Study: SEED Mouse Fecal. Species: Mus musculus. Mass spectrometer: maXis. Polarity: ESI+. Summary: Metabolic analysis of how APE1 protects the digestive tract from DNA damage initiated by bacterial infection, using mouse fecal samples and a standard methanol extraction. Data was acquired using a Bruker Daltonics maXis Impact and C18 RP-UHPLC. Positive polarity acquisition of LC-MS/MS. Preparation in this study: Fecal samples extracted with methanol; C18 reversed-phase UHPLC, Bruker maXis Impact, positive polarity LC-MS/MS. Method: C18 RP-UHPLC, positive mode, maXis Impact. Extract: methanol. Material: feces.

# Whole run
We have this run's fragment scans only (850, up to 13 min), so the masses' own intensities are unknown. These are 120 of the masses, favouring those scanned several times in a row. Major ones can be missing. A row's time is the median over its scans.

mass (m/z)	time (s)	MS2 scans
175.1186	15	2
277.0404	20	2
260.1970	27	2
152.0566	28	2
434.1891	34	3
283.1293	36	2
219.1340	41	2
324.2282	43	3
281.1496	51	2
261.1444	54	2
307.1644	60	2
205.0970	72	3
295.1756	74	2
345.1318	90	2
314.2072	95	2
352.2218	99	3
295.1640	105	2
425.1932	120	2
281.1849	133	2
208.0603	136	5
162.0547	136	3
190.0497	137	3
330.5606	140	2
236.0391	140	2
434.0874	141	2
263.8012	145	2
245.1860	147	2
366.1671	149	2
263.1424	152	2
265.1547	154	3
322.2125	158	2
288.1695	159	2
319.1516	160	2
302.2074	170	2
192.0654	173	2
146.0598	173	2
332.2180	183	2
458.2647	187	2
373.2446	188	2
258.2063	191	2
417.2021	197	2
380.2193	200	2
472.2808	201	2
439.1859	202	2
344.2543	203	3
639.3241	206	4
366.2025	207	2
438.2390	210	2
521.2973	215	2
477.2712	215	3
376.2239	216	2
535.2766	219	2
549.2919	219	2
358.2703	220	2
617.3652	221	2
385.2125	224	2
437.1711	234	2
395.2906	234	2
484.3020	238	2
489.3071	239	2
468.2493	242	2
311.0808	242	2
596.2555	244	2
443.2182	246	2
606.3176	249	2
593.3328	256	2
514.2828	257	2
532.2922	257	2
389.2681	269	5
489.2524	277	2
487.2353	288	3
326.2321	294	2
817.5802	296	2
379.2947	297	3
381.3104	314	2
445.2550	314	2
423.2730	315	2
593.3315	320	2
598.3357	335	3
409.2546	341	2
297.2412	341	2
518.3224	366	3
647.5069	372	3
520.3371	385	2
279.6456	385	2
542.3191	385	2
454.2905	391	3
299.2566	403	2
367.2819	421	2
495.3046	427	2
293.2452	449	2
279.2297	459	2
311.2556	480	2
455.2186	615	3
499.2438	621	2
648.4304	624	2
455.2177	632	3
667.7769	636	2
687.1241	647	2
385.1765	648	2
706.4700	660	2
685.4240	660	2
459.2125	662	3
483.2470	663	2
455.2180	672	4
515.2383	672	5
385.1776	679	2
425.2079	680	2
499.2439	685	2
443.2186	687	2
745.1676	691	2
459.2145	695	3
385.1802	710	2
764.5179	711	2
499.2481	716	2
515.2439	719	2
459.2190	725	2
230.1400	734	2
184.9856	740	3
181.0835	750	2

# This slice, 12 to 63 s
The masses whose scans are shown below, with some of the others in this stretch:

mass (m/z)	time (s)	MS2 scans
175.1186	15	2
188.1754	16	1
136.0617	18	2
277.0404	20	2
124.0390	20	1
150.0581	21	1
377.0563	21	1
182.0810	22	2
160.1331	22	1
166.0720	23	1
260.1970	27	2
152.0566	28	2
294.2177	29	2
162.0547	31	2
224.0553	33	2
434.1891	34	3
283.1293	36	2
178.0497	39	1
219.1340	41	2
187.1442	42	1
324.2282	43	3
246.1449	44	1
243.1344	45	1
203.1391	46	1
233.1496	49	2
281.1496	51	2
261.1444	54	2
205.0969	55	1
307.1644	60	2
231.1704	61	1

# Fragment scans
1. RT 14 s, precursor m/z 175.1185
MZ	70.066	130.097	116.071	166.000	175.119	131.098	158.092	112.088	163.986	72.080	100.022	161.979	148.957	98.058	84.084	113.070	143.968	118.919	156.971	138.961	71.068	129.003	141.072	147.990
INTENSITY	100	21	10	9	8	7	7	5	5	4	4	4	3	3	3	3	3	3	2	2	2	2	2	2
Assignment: Likely Arginine, NC(N)=NCCCC(N)C(=O)O (C6H14N4O2, [M+H]+).
Structure candidates for C6H14N4O2 [M+H]+, most likely first: Arginine, NC(N)=NCCCC(N)C(=O)O 0.82; something else 0.18
Peak formulas, by exact mass: m/z 70.066 C4H8N+; m/z 72.080 C4H10N+; m/z 112.088 C5H10N3+ (loss of CH5NO2); m/z 116.071 C5H10NO2+ (piece *CCCC(N)C(=O)O); m/z 130.097 C5H12N3O+ (loss of CH3NO); m/z 158.092 C6H12N3O2+ (loss of NH3); m/z 175.119 C6H15N4O2+ precursor

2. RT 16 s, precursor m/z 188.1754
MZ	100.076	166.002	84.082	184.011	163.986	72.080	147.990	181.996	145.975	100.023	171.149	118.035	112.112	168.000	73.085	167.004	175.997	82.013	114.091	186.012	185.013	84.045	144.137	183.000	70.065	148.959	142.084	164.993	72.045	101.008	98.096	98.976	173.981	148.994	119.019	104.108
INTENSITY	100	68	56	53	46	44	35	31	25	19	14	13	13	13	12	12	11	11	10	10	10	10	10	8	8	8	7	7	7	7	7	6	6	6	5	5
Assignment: C9H22N3O+; most likely C9H21N3O as [M+H]+. No structure assigned. Some main peaks are unassigned, so the spectrum may be mixed.

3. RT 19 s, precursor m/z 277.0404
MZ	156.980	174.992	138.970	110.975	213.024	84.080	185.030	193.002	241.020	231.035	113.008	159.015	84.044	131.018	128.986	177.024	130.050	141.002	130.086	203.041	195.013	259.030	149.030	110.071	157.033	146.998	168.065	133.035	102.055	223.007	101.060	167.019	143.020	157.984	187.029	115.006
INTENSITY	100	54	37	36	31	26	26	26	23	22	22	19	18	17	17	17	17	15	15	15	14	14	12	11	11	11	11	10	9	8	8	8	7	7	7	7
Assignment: Losses from the precursor: 2 H2O to 241.020, CH2O2 to 231.035, CH2O2 + H2O to 213.024, C2H2O3 to 203.041. Low-mass fragments fit 102.055 C4H8NO2+, 84.044 C4H6NO+.

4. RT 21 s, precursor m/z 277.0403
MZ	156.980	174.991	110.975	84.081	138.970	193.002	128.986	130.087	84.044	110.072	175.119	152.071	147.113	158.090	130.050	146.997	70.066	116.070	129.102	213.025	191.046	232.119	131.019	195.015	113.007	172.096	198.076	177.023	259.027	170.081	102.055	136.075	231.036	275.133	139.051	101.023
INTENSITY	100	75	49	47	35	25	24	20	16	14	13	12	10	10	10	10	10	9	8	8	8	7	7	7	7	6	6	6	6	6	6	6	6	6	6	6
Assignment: Low-mass fragments fit 84.044 C4H6NO+, 70.066 C4H8N+. Tentative formulas, best first: C9H14N2O4PS+ 0.13; C10H14ClN2O3S+ 0.09.

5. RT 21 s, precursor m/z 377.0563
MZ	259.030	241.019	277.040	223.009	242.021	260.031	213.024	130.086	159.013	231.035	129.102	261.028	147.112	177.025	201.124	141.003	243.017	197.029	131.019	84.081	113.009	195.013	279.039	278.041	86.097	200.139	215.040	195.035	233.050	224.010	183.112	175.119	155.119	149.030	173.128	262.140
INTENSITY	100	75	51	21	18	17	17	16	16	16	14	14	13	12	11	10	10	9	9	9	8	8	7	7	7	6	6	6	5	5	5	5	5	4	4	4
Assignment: Low-mass fragments fit 86.097 C5H12N+, 84.081 C5H10N+.

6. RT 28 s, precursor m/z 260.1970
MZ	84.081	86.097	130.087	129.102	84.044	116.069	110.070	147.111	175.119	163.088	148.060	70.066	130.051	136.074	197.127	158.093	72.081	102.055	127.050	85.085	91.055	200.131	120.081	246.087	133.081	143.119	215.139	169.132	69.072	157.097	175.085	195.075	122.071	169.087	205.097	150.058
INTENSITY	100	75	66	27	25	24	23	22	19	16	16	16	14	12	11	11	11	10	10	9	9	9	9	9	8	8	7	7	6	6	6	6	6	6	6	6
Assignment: C12H26N3O3+; most likely C12H25N3O3 as [M+H]+. No structure assigned.
Peak formulas, by exact mass: m/z 70.066 C4H8N+; m/z 72.081 C4H10N+; m/z 84.044 C4H6NO+; m/z 84.081 C5H10N+; m/z 86.097 C5H12N+; m/z 91.055 C7H7+; m/z 102.055 C4H8NO2+; m/z 110.070 C5H8N3+; m/z 116.069 C5H10NO2+; m/z 122.071 C6H8N3+; m/z 127.050 C5H7N2O2+; m/z 129.102 C6H13N2O+; m/z 130.087 C6H12NO2+; m/z 136.074 C8H10NO+; m/z 147.111 C6H15N2O2+; m/z 157.097 C7H13N2O2+; m/z 158.093 C6H12N3O2+; m/z 169.132 C9H17N2O+ (loss of C3H9NO2); m/z 197.127 C10H17N2O2+; m/z 215.139 C10H19N2O3+ (loss of C2H7N)

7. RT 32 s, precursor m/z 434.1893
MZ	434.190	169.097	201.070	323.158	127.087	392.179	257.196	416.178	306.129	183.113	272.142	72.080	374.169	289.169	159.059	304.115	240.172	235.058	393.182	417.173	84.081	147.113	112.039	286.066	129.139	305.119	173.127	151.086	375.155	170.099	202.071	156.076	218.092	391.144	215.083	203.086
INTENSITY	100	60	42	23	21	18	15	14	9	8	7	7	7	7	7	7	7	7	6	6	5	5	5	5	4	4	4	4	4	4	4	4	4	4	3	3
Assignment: C17H32N5O4S2+; most likely C17H31N5O4S2 as [M+H]+. No structure assigned. Likely class: Carboxylic acids and derivatives.
Peak formulas, by exact mass: m/z 72.080 C4H10N+; m/z 84.081 C5H10N+; m/z 112.039 C5H6NO2+; m/z 127.087 C6H11N2O+; m/z 129.139 C7H17N2+; m/z 147.113 C6H15N2O2+; m/z 151.086 C8H11N2O+; m/z 156.076 C6H10N3O2+; m/z 159.059 C6H11N2OS+; m/z 169.097 C8H13N2O2+; m/z 173.127 C8H17N2O2+; m/z 183.113 C9H15N2O2+; m/z 218.092 C11H12N3O2+; m/z 257.196 C12H25N4O2+; m/z 272.142 C12H22N3O2S+; m/z 286.066 C11H16N3O2S2+; m/z 289.169 C12H25N4O2S+; m/z 304.115 C12H22N3O2S2+; m/z 323.158 C12H27N4O2S2+; m/z 374.169 C15H28N5O2S2+ (loss of C2H4O2); m/z 391.144 C15H27N4O4S2+ (loss of C2H5N); m/z 392.179 C15H30N5O3S2+ (loss of C2H2O); m/z 416.178 C17H30N5O3S2+ (loss of H2O); m/z 434.190 C17H32N5O4S2+ precursor

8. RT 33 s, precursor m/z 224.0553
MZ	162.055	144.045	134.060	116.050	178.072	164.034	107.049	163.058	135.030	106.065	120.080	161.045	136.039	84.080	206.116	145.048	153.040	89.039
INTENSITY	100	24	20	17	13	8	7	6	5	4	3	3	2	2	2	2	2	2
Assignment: C10H10NO5+; most likely C10H9NO5 as [M+H]+. No structure assigned. A better scan would help confirm this.
Structure candidates for C10H9NO5 [M+H]+, most likely first: 2,3-dihydro-3,5-dihydroxy-2-oxo-3-indoleacetic acid, O=C(O)CC1(O)C(=O)Nc2ccc(O)cc21 0.37; something else 0.63
Peak formulas, by exact mass: m/z 106.065 C7H8N+; m/z 107.049 C7H7O+; m/z 116.050 C8H6N+; m/z 134.060 C8H8NO+ (loss of C2H2O4); m/z 144.045 C9H6NO+ (loss of CH4O4); m/z 162.055 C9H8NO2+ (loss of CH2O3); m/z 164.034 C8H6NO3+ (loss of C2H4O2)

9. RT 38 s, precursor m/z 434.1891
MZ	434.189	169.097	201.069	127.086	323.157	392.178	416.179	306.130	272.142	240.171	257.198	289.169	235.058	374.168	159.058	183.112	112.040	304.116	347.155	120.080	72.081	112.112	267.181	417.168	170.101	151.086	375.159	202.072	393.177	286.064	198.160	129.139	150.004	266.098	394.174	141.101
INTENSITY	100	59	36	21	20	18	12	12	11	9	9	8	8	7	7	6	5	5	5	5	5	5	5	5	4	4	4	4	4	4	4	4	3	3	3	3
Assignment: C17H32N5O4S2+; most likely C17H31N5O4S2 as [M+H]+. No structure assigned.
Peak formulas, by exact mass: m/z 72.081 C4H10N+; m/z 112.040 C5H6NO2+; m/z 112.112 C7H14N+; m/z 127.086 C6H11N2O+; m/z 129.139 C7H17N2+; m/z 141.101 C7H13N2O+; m/z 151.086 C8H11N2O+; m/z 159.058 C6H11N2OS+; m/z 169.097 C8H13N2O2+; m/z 183.112 C9H15N2O2+; m/z 198.160 C10H20N3O+; m/z 240.171 C12H22N3O2+; m/z 266.098 C9H20N3O2S2+; m/z 267.181 C13H23N4O2+; m/z 272.142 C12H22N3O2S+; m/z 286.064 C6H16N5O4S2+; m/z 289.169 C12H25N4O2S+; m/z 304.116 C12H22N3O2S2+; m/z 306.130 C12H24N3O2S2+; m/z 323.157 C12H27N4O2S2+; m/z 374.168 C15H28N5O2S2+ (loss of C2H4O2); m/z 392.178 C15H30N5O3S2+ (loss of C2H2O); m/z 416.179 C17H30N5O3S2+ (loss of H2O); m/z 434.189 C17H32N5O4S2+ precursor

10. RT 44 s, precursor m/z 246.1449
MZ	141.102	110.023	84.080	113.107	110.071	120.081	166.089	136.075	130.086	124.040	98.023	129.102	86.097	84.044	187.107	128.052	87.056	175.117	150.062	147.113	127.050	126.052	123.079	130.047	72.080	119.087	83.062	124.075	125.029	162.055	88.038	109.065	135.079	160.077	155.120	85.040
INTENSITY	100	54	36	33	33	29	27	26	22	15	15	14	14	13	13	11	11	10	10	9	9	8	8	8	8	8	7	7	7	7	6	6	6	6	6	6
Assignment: C10H20N3O4+; most likely C10H19N3O4 as [M+H]+. No structure assigned.
Structure candidates for C10H19N3O4 [M+H]+, most likely first: Asn-Leu, CC(C)CC(NC(=O)C(N)CC(N)=O)C(=O)O 0.44; something else 0.56
Peak formulas, by exact mass: m/z 72.080 C4H10N+; m/z 84.044 C4H6NO+; m/z 84.080 C5H10N+; m/z 85.040 C3H5N2O+; m/z 86.097 C5H12N+; m/z 87.056 C3H7N2O+; m/z 88.038 C3H6NO2+; m/z 98.023 C4H4NO2+; m/z 109.065 C7H9O+; m/z 110.023 C5H4NO2+; m/z 110.071 C5H8N3+; m/z 113.107 C6H13N2+; m/z 119.087 C9H11+; m/z 123.079 C8H11O+; m/z 124.040 C6H6NO2+; m/z 124.075 C7H10NO+; m/z 127.050 C5H7N2O2+; m/z 129.102 C6H13N2O+; m/z 130.086 C6H12NO2+; m/z 135.079 C9H11O+; m/z 136.075 C8H10NO+; m/z 141.102 C7H13N2O+; m/z 147.113 C6H15N2O2+ (loss of C4H5NO2); m/z 187.107 C8H15N2O3+ (loss of C2H5NO)

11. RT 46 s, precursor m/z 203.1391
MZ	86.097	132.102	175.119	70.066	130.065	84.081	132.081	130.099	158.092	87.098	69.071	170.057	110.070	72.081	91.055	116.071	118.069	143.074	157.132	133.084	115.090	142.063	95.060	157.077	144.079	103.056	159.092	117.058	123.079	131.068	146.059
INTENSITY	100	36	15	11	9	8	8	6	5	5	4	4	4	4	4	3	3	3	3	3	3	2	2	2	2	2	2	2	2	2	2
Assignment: The ion is C9H19N2O3+.
Structure candidates for C9H18N2O3 [M+H]+, most likely first: Ala-Ile, CCC(C)C(NC(=O)C(C)N)C(=O)O 0.12; Ala-Leu, CC(C)CC(NC(=O)C(C)N)C(=O)O 0.06; something else 0.82
Peak formulas, by exact mass: m/z 69.071 C5H9+; m/z 70.066 C4H8N+; m/z 84.081 C5H10N+; m/z 86.097 C5H12N+; m/z 132.081 C9H10N+; m/z 132.102 C6H14NO2+ (loss of C3H5NO)

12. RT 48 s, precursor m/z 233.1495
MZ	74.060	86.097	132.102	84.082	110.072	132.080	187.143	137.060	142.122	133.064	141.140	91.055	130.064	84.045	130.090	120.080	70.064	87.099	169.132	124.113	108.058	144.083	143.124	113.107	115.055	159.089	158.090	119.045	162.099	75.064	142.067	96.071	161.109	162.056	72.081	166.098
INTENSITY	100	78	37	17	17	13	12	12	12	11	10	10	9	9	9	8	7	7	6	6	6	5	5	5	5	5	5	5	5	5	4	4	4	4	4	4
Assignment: C10H21N2O4+; most likely C10H20N2O4 as [M+H]+. No structure assigned. Likely class: Carboxylic acids and derivatives.
Structure candidates for C10H20N2O4 [M+H]+, most likely first: Thr-Ile, CCC(C)C(NC(=O)C(N)C(C)O)C(=O)O 0.18; Threonylleucine, CC(C)CC(NC(=O)C(N)C(C)O)C(=O)O 0.06; something else 0.76
Peak formulas, by exact mass: m/z 70.064 C4H8N+; m/z 74.060 C3H8NO+; m/z 84.045 C4H6NO+; m/z 86.097 C5H12N+; m/z 91.055 C7H7+; m/z 113.107 C6H13N2+; m/z 115.055 C9H7+; m/z 119.045 C3H7N2O3+; m/z 130.064 C9H8N+; m/z 132.080 C9H10N+; m/z 132.102 C6H14NO2+; m/z 133.064 C9H9O+; m/z 137.060 C8H9O2+; m/z 142.122 C8H16NO+ (loss of C2H5NO3); m/z 169.132 C9H17N2O+ (loss of CH2O2 + H2O); m/z 187.143 C9H19N2O2+ (loss of CH2O2)

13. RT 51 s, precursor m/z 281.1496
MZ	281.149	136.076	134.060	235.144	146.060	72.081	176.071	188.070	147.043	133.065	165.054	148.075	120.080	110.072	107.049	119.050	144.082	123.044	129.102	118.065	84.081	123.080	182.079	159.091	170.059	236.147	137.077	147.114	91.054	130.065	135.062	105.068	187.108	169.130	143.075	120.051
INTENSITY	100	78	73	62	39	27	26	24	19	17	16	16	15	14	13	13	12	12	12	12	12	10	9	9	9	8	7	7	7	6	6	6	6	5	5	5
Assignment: C14H21N2O4+; most likely C14H20N2O4 as [M+H]+. No structure assigned.
Structure candidates for C14H20N2O4 [M+H]+, most likely first: CCCNCC(=O)NC(Cc1ccc(O)cc1)C(=O)O 0.11; CC(C)NCC(=O)NC(Cc1ccc(O)cc1)C(=O)O 0.08; 2-(5-aminopentanoylamino)-3-(4-hydroxyphenyl)propanoic acid, NCCCCC(=O)NC(Cc1ccc(O)cc1)C(=O)O 0.07; something else 0.74
Peak formulas, by exact mass: m/z 72.081 C4H10N+; m/z 84.081 C5H10N+; m/z 91.054 C7H7+; m/z 105.068 C8H9+; m/z 107.049 C7H7O+; m/z 118.065 C8H8N+; m/z 119.050 C8H7O+; m/z 123.044 C7H7O2+; m/z 123.080 C8H11O+; m/z 129.102 C6H13N2O+; m/z 130.065 C9H8N+; m/z 133.065 C9H9O+; m/z 134.060 C8H8NO+; m/z 136.076 C8H10NO+; m/z 144.082 C10H10N+; m/z 146.060 C9H8NO+; m/z 147.043 C9H7O2+; m/z 147.114 C6H15N2O2+; m/z 148.075 C9H10NO+; m/z 159.091 C10H11N2+; m/z 165.054 C9H9O3+; m/z 170.059 C11H8NO+; m/z 176.071 C10H10NO2+; m/z 182.079 C9H12NO3+ (loss of C5H9NO); m/z 187.108 C8H15N2O3+ (loss of C6H6O); m/z 188.070 C11H10NO2+; m/z 235.144 C13H19N2O2+ (loss of CH2O2); m/z 281.149 C14H21N2O4+ precursor

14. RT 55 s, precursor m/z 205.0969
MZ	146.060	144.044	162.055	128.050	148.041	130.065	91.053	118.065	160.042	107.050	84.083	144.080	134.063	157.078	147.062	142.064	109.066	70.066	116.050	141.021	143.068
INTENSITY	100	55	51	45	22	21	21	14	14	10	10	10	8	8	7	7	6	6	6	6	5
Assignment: C11H13N2O2+; most likely C11H12N2O2 as [M+H]+. No structure assigned. A better scan would help confirm this.
Structure candidates for C11H12N2O2 [M+H]+, most likely first: Tryptophan, NC(Cc1c[nH]c2ccccc12)C(=O)O 0.17; 2-(1H-indol-3-ylmethylamino)acetic acid, O=C(O)CNCc1c[nH]c2ccccc12 0.03; something else 0.80
Peak formulas, by exact mass: m/z 70.066 C4H8N+; m/z 91.053 C7H7+; m/z 107.050 C7H7O+ (loss of C4H6N2O); m/z 109.066 C7H9O+ (loss of C4H4N2O); m/z 116.050 C8H6N+ (loss of C3H7NO2); m/z 118.065 C8H8N+ (loss of C3H5NO2); m/z 128.050 C9H6N+ (loss of C2H7NO2); m/z 130.065 C9H8N+ (loss of C2H5NO2); m/z 142.064 C10H8N+ (loss of CH5NO2); m/z 144.044 C9H6NO+ (loss of C2H7NO); m/z 144.080 C10H10N+ (loss of CH3NO2); m/z 146.060 C9H8NO+ (loss of C2H5NO); m/z 162.055 C9H8NO2+ (loss of C2H5N)

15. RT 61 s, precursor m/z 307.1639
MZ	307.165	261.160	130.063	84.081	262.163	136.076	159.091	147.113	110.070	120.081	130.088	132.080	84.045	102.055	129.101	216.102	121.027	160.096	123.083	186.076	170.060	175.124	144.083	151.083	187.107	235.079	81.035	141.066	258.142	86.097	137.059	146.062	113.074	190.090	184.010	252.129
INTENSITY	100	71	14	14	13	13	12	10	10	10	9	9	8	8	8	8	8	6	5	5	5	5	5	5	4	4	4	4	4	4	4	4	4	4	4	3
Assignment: Tentative composition C16H23N2O4+.
Peak formulas, by exact mass: m/z 84.045 C4H6NO+; m/z 84.081 C5H10N+; m/z 86.097 C5H12N+; m/z 102.055 C4H8NO2+; m/z 121.027 C7H5O2+; m/z 129.101 C6H13N2O+; m/z 132.080 C9H10N+; m/z 136.076 C8H10NO+; m/z 137.059 C8H9O2+; m/z 141.066 C6H9N2O2+; m/z 147.113 C6H15N2O2+; m/z 159.091 C10H11N2+; m/z 186.076 C8H12NO4+; m/z 187.107 C8H15N2O3+; m/z 216.102 C13H14NO2+ (loss of C3H9NO2); m/z 261.160 C15H21N2O2+ (loss of CH2O2); m/z 307.165 C16H23N2O4+ precursor

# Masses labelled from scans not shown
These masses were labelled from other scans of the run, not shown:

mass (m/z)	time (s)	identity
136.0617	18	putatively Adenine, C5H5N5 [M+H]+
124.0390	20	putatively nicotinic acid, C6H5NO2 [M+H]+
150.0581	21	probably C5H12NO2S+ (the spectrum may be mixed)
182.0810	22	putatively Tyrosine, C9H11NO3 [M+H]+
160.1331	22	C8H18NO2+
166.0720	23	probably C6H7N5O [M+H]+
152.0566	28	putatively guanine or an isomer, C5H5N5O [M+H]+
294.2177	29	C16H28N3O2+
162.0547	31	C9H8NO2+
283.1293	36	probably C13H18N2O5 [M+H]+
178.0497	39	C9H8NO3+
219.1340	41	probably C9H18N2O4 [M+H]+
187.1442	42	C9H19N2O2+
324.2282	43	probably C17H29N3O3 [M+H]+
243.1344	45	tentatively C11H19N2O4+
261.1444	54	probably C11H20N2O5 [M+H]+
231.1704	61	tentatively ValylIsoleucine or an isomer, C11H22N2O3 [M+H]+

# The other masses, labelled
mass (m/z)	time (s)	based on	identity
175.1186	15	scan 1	likely Arginine, C6H14N4O2 [M+H]+
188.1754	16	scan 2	probably C9H21N3O [M+H]+ (the spectrum may be mixed)
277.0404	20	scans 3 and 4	unknown
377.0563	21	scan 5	unknown
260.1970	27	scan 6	probably C12H25N3O3 [M+H]+
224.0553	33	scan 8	probably C10H9NO5 [M+H]+
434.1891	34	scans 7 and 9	probably C17H31N5O4S2 [M+H]+
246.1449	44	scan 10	probably C10H19N3O4 [M+H]+
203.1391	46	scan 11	C9H19N2O3+
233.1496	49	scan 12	probably C10H20N2O4 [M+H]+
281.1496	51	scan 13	probably C14H20N2O4 [M+H]+
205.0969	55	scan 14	probably C11H12N2O2 [M+H]+
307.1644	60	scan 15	tentatively C16H23N2O4+